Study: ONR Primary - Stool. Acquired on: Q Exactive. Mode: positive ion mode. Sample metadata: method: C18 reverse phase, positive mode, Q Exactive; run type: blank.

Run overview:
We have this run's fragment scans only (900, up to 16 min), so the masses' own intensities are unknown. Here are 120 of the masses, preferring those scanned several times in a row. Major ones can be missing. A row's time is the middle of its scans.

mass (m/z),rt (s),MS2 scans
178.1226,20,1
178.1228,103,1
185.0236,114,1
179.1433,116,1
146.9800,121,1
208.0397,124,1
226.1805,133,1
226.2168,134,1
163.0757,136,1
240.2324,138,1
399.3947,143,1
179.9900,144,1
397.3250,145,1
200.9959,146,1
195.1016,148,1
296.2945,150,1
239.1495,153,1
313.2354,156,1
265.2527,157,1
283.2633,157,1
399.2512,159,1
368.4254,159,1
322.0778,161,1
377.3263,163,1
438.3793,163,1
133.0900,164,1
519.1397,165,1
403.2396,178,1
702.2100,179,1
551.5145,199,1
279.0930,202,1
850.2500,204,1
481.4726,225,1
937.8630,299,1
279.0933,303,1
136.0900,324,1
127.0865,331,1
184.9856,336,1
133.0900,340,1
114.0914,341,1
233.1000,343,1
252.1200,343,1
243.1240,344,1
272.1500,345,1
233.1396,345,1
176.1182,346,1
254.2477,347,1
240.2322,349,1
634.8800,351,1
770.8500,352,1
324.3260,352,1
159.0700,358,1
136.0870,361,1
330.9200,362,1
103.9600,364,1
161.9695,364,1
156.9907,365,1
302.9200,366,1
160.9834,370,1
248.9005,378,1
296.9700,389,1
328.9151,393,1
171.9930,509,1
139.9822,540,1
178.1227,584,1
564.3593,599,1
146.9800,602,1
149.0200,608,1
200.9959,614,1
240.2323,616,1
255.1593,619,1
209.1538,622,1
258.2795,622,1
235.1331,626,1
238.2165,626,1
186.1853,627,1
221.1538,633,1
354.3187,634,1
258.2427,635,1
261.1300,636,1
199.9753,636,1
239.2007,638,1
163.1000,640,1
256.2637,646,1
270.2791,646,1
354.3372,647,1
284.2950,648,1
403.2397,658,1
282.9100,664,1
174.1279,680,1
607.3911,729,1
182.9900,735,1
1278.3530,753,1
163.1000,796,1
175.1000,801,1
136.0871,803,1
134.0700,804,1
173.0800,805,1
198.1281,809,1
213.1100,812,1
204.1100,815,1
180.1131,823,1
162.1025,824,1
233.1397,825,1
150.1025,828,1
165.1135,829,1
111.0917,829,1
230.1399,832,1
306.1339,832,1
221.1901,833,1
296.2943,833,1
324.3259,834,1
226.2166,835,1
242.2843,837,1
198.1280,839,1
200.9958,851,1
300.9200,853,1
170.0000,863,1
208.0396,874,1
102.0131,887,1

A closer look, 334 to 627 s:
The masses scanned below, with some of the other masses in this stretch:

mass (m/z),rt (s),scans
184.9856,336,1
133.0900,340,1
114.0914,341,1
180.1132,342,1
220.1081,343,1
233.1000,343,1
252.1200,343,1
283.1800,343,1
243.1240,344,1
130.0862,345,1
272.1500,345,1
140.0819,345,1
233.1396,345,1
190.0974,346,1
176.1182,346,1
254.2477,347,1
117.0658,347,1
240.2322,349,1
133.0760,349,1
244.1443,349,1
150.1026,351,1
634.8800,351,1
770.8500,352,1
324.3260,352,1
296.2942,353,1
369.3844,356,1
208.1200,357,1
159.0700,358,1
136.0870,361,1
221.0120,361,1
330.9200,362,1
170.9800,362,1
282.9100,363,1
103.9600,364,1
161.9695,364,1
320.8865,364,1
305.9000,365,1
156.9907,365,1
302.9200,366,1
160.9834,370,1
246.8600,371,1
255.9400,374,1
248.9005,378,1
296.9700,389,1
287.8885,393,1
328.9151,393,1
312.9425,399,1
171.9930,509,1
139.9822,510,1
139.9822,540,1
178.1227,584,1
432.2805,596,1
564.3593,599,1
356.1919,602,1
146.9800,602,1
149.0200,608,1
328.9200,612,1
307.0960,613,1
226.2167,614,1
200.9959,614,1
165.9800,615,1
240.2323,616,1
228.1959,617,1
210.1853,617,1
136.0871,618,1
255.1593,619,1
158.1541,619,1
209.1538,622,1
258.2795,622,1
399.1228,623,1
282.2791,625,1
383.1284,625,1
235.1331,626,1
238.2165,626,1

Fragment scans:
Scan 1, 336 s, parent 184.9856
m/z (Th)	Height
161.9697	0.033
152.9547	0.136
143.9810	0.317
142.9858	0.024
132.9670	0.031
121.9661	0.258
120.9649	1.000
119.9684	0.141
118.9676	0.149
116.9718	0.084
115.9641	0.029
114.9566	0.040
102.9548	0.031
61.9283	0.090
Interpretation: Likely inorganic or metal-containing ion.

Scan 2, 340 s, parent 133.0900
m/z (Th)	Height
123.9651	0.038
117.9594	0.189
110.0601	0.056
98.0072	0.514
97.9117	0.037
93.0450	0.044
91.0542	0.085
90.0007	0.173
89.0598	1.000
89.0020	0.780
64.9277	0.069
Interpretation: Formula: undetermined. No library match.

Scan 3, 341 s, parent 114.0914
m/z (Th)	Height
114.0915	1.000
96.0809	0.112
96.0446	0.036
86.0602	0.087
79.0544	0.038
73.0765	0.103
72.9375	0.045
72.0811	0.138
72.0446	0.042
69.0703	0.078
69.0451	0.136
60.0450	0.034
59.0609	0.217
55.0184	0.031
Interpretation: Ion C6H12NO+, likely [M+H]+ of C6H11NO; structure open.
Ranked candidates for C6H11NO [M+H]+:
- Caprolactam, OC1=NCCCCC1 (0.24)
- 3-iminohexan-2-one, CCCC(=N)C(C)=O (0.07)
- 4-iminohexan-2-one, CCC(=N)CC(C)=O (0.04)
- not listed (0.65)
Peaks:
- m/z 114.0915 C6H12NO+ precursor
- m/z 96.0809 C6H10N+ (H2O lost)
- m/z 86.0602 C4H8NO+ (C2H4 lost)
- m/z 79.0544 C6H7+ (H2O + NH3 lost)
- m/z 72.0811 C4H10N+ (C2H2O lost)
- m/z 72.0446 C3H6NO+ (C3H6 lost)
- m/z 69.0703 C5H9+ (CH3NO lost)
- m/z 60.0450 C2H6NO+ (C4H6 lost)
- m/z 55.0184 C3H3O+ (C3H9N lost)

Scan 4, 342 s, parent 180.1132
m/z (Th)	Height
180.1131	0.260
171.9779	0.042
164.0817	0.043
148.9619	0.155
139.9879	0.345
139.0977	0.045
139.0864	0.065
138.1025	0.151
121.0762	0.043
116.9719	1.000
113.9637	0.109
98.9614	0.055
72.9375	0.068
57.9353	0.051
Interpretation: Ion formula probably C9H14N3O+. A better scan would help confirm this. Much of the strong signal is not assigned to this ion.

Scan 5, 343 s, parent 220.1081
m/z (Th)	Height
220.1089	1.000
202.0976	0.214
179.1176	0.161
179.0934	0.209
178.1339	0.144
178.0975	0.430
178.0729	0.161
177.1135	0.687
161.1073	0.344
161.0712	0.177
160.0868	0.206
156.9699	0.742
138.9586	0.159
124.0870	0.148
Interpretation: Ion formula probably C14H15NNa+. Another ion of the same compound would help confirm this.

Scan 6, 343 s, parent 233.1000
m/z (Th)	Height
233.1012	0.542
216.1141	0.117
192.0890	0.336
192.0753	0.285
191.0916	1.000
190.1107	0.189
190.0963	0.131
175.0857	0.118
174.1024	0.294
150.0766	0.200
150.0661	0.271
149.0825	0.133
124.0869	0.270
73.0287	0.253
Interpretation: Ion formula probably C9H14N4NaO2+. Another ion of the same compound would help confirm this.

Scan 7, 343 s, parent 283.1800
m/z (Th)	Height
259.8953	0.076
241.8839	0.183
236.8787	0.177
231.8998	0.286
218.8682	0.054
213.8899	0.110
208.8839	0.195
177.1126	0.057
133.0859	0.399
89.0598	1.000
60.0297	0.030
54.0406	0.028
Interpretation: Formula: undetermined. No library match.

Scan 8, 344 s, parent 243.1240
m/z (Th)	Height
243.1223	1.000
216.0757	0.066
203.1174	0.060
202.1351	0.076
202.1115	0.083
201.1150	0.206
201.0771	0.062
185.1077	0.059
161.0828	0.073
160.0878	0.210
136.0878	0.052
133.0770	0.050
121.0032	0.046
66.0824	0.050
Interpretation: Losses from the precursor: C2H2O to 201.1150, C3H6 to 201.0771. Formula: undetermined. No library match.

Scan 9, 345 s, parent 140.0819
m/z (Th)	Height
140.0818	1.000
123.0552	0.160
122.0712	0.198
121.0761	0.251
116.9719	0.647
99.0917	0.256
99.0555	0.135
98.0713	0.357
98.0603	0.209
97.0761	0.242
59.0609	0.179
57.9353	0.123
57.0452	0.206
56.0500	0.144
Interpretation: Ion C6H10N3O+, likely [M+H]+ of C6H9N3O; structure open.
Peaks:
- m/z 140.0818 C6H10N3O+ precursor
- m/z 123.0552 C6H7N2O+ (NH3 lost)
- m/z 122.0712 C6H8N3+ (H2O lost)
- m/z 99.0555 C4H7N2O+ (C2H3N lost)
- m/z 98.0713 C4H8N3+ (C2H2O lost)
- m/z 98.0603 C5H8NO+ (CH2N2 lost)
- m/z 97.0761 C5H9N2+ (HNCO lost)
- m/z 59.0609 C2H7N2+ (C4H3NO lost)
- m/z 57.0452 C2H5N2+ (C4H5NO lost)
- m/z 56.0500 C3H6N+ (C3H4N2O lost)

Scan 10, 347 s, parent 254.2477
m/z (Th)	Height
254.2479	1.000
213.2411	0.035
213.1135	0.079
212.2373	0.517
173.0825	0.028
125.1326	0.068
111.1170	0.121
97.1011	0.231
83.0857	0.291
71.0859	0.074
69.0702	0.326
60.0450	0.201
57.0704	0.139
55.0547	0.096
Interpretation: Ion C16H32NO+, likely [M+H]+ of C16H31NO; structure open.
Peaks:
- m/z 254.2479 C16H32NO+ precursor
- m/z 212.2373 C14H30N+ (C2H2O lost)
- m/z 125.1326 C9H17+ (C7H15NO lost)
- m/z 111.1170 C8H15+ (C8H17NO lost)
- m/z 97.1011 C7H13+ (C9H19NO lost)
- m/z 83.0857 C6H11+ (C10H21NO lost)
- m/z 71.0859 C5H11+ (C11H21NO lost)
- m/z 69.0702 C5H9+ (C11H23NO lost)
- m/z 60.0450 C2H6NO+ (C14H26 lost)
- m/z 57.0704 C4H9+ (C12H23NO lost)
- m/z 55.0547 C4H7+ (C12H25NO lost)

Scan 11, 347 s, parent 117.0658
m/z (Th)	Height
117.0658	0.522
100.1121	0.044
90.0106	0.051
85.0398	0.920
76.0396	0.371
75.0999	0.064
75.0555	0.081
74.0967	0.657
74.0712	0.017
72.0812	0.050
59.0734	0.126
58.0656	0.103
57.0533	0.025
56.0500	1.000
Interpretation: Composition C4H9N2O2+; not identified further.
Peaks:
- m/z 117.0658 C4H9N2O2+ precursor
- m/z 85.0398 C3H5N2O+ (CH4O lost)
- m/z 76.0396 C2H6NO2+ (C2H3N lost)
- m/z 75.0555 C2H7N2O+ (C2H2O lost)
- m/z 58.0656 C3H8N+ (CHNO2 lost)
- m/z 56.0500 C3H6N+ (CH3NO2 lost)

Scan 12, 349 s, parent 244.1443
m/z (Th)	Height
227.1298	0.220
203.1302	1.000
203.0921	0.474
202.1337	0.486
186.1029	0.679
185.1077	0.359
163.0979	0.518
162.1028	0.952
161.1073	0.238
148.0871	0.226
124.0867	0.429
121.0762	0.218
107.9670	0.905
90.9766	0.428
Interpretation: Ion formula probably C14H18N3O+.
Peaks:
- m/z 203.1302 C13H17NO+•
- m/z 202.1337 C12H16N3+ (C2H2O lost)
- m/z 186.1029 C11H12N3+ (C3H6O lost)
- m/z 185.1077 C12H13N2+ (C2H5NO lost)
- m/z 162.1028 C9H12N3+ (C5H6O lost)
- m/z 161.1073 C10H13N2+ (C4H5NO lost)
- m/z 148.0871 C8H10N3+ (C6H8O lost)
- m/z 124.0867 C6H10N3+ (C8H8O lost)
- m/z 121.0762 C7H9N2+ (C7H9NO lost)

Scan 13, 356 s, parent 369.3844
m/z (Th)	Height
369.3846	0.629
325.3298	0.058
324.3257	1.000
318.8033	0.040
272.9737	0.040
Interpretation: Ion C23H49N2O+, likely [M+H]+ of C23H48N2O; structure open.
Peaks:
- m/z 369.3846 C23H49N2O+ precursor
- m/z 324.3257 C21H42NO+ (C2H7N lost)

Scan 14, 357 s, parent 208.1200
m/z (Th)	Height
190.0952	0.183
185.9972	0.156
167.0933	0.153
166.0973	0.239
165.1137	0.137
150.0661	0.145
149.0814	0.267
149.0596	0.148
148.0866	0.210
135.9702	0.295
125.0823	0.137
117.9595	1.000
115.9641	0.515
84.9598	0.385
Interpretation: Losses from the precursor: HNCO to 165.1137. Formula: undetermined. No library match.

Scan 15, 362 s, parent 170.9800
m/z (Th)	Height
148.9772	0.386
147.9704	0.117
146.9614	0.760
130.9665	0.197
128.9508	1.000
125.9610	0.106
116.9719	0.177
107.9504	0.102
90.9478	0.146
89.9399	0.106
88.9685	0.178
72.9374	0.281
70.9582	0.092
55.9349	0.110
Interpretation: Likely inorganic or metal-containing ion.

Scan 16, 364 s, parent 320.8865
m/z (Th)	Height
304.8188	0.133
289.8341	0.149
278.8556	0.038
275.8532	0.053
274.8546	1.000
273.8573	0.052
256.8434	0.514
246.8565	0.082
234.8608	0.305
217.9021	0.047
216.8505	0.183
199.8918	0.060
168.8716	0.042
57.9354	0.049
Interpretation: Likely inorganic or metal-containing ion.

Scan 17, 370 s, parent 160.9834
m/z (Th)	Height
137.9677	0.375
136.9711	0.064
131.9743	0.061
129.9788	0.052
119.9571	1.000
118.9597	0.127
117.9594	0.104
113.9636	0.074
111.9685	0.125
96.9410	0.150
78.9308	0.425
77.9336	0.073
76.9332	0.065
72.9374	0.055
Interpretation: Likely inorganic or metal-containing ion.

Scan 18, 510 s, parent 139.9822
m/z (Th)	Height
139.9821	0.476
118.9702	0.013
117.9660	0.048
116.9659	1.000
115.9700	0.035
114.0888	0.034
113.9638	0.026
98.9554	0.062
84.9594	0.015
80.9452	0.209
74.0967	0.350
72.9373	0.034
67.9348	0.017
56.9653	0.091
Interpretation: Likely inorganic or metal-containing ion.

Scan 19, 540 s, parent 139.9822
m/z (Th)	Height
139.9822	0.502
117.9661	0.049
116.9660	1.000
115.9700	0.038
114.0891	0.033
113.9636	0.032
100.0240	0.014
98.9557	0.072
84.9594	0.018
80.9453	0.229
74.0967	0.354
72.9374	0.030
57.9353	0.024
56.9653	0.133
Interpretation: Likely inorganic or metal-containing ion.

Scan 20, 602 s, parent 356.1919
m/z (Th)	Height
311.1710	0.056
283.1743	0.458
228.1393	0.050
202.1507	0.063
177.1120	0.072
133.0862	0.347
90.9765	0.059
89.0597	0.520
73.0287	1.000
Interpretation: Ion formula probably C14H30NO9+.
Ranked candidates for C14H26O9 [M+NH4]+:
- O=COCCOCCOCCOCCOCCOCCOC=O (in silico) (0.09)
- O=C(O)CCOCCOCCOCCOCCOCCC(=O)O (0.04)
- not listed (0.87)
Peaks:
- m/z 311.1710 C13H27O8+ (CH3NO lost)
- m/z 283.1743 C12H27O7+ (C2H3NO2 lost)
- m/z 177.1120 C8H17O4+ (C6H13NO5 lost)
- m/z 133.0862 C6H13O3+
- m/z 89.0597 C4H9O2+
- m/z 73.0287 C3H5O2+

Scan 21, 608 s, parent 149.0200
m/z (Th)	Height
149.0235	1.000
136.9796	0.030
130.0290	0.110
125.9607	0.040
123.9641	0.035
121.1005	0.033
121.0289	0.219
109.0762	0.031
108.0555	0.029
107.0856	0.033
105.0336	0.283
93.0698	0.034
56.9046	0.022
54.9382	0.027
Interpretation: Formula: undetermined. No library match.

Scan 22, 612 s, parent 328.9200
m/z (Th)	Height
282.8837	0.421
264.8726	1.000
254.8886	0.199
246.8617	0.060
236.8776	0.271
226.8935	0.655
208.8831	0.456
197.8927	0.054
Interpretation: Likely inorganic or metal-containing ion.

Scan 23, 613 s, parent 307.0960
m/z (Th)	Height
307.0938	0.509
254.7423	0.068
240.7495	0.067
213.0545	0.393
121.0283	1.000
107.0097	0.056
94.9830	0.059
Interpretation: Tentative formulas, best first: C19H15O4+, score 0.69. The first would be C19H14O4 as [M+H]+. If C19H15O4+: assigned ions: 213.0545 C13H9O3+, 121.0283 C7H5O2+. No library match.

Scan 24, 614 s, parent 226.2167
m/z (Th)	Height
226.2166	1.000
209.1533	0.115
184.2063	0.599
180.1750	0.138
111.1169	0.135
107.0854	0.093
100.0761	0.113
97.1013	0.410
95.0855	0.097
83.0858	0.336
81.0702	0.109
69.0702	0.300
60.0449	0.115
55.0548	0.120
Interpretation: Composition C14H28NO+; not identified further.
Peaks:
- m/z 226.2166 C14H28NO+ precursor
- m/z 184.2063 C12H26N+ (C2H2O lost)
- m/z 180.1750 C12H22N+ (C2H6O lost)
- m/z 111.1169 C8H15+ (C6H13NO lost)
- m/z 107.0854 C8H11+
- m/z 100.0761 C5H10NO+ (C9H18 lost)
- m/z 97.1013 C7H13+ (C7H15NO lost)
- m/z 95.0855 C7H11+ (C7H17NO lost)
- m/z 83.0858 C6H11+ (C8H17NO lost)
- m/z 81.0702 C6H9+ (C8H19NO lost)
- m/z 69.0702 C5H9+ (C9H19NO lost)
- m/z 60.0449 C2H6NO+ (C12H22 lost)
- m/z 55.0548 C4H7+ (C10H21NO lost)

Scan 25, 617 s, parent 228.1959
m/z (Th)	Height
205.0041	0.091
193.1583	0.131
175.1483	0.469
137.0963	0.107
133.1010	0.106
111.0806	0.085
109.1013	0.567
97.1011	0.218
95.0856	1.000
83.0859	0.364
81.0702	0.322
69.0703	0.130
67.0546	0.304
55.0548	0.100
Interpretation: Composition C13H26NO2+; not identified further.
Peaks:
- m/z 193.1583 C13H21O+ (H2O + NH3 lost)
- m/z 175.1483 C13H19+ (2 H2O + NH3 lost)
- m/z 133.1010 C10H13+
- m/z 111.0806 C7H11O+ (C6H15NO lost)
- m/z 109.1013 C8H13+ (C5H13NO2 lost)
- m/z 97.1011 C7H13+ (C6H13NO2 lost)
- m/z 95.0856 C7H11+ (C6H15NO2 lost)
- m/z 83.0859 C6H11+ (C7H15NO2 lost)
- m/z 81.0702 C6H9+ (C7H17NO2 lost)
- m/z 69.0703 C5H9+ (C8H17NO2 lost)
- m/z 67.0546 C5H7+ (C8H19NO2 lost)
- m/z 55.0548 C4H7+ (C9H19NO2 lost)

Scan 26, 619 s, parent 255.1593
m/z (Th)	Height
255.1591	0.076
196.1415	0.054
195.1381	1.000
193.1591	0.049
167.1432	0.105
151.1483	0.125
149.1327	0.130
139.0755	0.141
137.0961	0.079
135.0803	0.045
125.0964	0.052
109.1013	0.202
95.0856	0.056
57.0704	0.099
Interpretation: Composition C14H23O4+; not identified further.
Peaks:
- m/z 255.1591 C14H23O4+ precursor
- m/z 195.1381 C12H19O2+ (C2H4O2 lost)
- m/z 193.1591 C13H21O+ (CH2O3 lost)
- m/z 167.1432 C11H19O+ (C3H4O3 lost)
- m/z 151.1483 C11H19+ (C3H4O4 lost)
- m/z 149.1327 C11H17+ (C3H6O4 lost)
- m/z 139.0755 C8H11O2+ (C6H12O2 lost)
- m/z 137.0961 C9H13O+ (C5H10O3 lost)
- m/z 135.0803 C9H11O+ (C5H12O3 lost)
- m/z 125.0964 C8H13O+ (C6H10O3 lost)
- m/z 109.1013 C8H13+ (C6H10O4 lost)
- m/z 95.0856 C7H11+ (C7H12O4 lost)
- m/z 57.0704 C4H9+ (C10H14O4 lost)

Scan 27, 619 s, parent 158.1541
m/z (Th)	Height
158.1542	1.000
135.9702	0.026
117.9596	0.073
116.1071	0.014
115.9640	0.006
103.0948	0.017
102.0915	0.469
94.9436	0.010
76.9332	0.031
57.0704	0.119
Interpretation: Ion C9H20NO+, likely [M+H]+ of C9H19NO; structure open.
Peaks:
- m/z 158.1542 C9H20NO+ precursor
- m/z 102.0915 C5H12NO+ (C4H8 lost)
- m/z 57.0704 C4H9+ (C5H11NO lost)

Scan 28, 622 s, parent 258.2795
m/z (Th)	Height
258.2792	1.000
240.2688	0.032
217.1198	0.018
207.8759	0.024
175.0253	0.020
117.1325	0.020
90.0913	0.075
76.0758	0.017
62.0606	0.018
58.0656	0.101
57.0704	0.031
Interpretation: Composition C16H36NO+; not identified further.
Ranked candidates for C16H35NO [M+H]+:
- 1-(tridecylamino)propan-2-ol, CCCCCCCCCCCCCNCC(C)O (0.12)
- not listed (0.88)
Peaks:
- m/z 258.2792 C16H36NO+ precursor
- m/z 240.2688 C16H34N+ (H2O lost)
- m/z 90.0913 C4H12NO+ (C12H24 lost)
- m/z 76.0758 C3H10NO+ (C13H26 lost)
- m/z 62.0606 C2H8NO+ (C14H28 lost)
- m/z 58.0656 C3H8N+
- m/z 57.0704 C4H9+

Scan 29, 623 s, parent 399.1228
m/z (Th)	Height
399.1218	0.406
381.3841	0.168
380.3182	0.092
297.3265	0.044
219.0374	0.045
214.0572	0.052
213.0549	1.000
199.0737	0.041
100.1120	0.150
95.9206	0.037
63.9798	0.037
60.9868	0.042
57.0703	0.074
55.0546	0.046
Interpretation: Formula: undetermined. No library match.

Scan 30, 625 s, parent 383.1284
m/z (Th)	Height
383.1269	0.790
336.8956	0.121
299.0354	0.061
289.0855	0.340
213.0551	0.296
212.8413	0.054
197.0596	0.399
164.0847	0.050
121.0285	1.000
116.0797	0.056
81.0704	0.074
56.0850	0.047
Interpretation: Tentative formulas, best first: C22H20FO5+, score 0.72; C25H19O4+, score 0.14. If C22H20FO5+: assigned ions: 299.0354 C16H8FO5+, 289.0855 C19H13O3+, 197.0596 C13H9O2+, 121.0285 C7H5O2+, 81.0704 C6H9+. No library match.

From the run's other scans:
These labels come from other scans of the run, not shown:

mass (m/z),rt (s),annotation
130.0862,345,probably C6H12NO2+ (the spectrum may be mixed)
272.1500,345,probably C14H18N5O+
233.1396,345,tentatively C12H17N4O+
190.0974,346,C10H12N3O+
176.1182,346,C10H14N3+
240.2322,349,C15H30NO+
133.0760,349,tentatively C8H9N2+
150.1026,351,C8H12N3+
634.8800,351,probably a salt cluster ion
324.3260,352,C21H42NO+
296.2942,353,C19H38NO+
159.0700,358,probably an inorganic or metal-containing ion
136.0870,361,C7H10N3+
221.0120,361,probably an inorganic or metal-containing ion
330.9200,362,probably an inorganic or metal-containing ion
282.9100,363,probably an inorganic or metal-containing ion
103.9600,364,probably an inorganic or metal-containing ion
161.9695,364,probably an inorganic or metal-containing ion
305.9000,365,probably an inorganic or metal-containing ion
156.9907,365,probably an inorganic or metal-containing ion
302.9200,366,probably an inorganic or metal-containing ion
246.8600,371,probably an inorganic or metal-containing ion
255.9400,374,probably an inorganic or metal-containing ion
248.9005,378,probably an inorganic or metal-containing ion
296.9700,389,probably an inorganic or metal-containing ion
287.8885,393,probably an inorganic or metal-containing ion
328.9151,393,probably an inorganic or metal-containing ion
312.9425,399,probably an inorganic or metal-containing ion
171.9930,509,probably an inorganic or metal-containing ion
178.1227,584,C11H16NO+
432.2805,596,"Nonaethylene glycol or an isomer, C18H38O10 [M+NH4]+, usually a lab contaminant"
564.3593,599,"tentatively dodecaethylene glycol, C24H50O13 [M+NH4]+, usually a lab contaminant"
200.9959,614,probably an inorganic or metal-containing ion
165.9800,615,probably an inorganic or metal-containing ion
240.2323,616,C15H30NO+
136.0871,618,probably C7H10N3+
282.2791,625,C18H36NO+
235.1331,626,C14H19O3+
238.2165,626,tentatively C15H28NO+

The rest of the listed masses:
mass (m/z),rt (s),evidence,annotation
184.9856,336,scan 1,probably an inorganic or metal-containing ion
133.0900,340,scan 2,no label
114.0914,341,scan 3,probably C6H11NO [M+H]+
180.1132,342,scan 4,tentatively C9H14N3O+ (the spectrum may be mixed)
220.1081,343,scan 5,tentatively C14H15NNa+
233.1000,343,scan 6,tentatively C9H14N4NaO2+
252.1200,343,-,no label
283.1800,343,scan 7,no label
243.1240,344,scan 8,no label
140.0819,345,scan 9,probably C6H9N3O [M+H]+
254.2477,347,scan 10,probably C16H31NO [M+H]+
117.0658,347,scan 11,C4H9N2O2+
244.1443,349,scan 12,tentatively C14H18N3O+
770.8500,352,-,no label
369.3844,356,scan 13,probably C23H48N2O [M+H]+
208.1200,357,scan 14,no label
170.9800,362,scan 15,probably an inorganic or metal-containing ion
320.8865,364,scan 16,probably an inorganic or metal-containing ion
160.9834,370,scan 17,probably an inorganic or metal-containing ion
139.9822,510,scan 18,probably an inorganic or metal-containing ion
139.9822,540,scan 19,probably an inorganic or metal-containing ion
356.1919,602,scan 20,tentatively C14H30NO9+
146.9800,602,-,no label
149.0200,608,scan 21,no label
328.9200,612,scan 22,probably an inorganic or metal-containing ion
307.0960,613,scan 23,no label
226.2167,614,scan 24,C14H28NO+
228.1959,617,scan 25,C13H26NO2+
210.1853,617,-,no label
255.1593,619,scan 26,C14H23O4+
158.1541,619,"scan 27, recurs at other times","probably C9H19NO [M+H]+ (perhaps background, or a peak's tail)"
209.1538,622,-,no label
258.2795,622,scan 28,C16H36NO+
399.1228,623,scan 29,no label
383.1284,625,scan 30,no label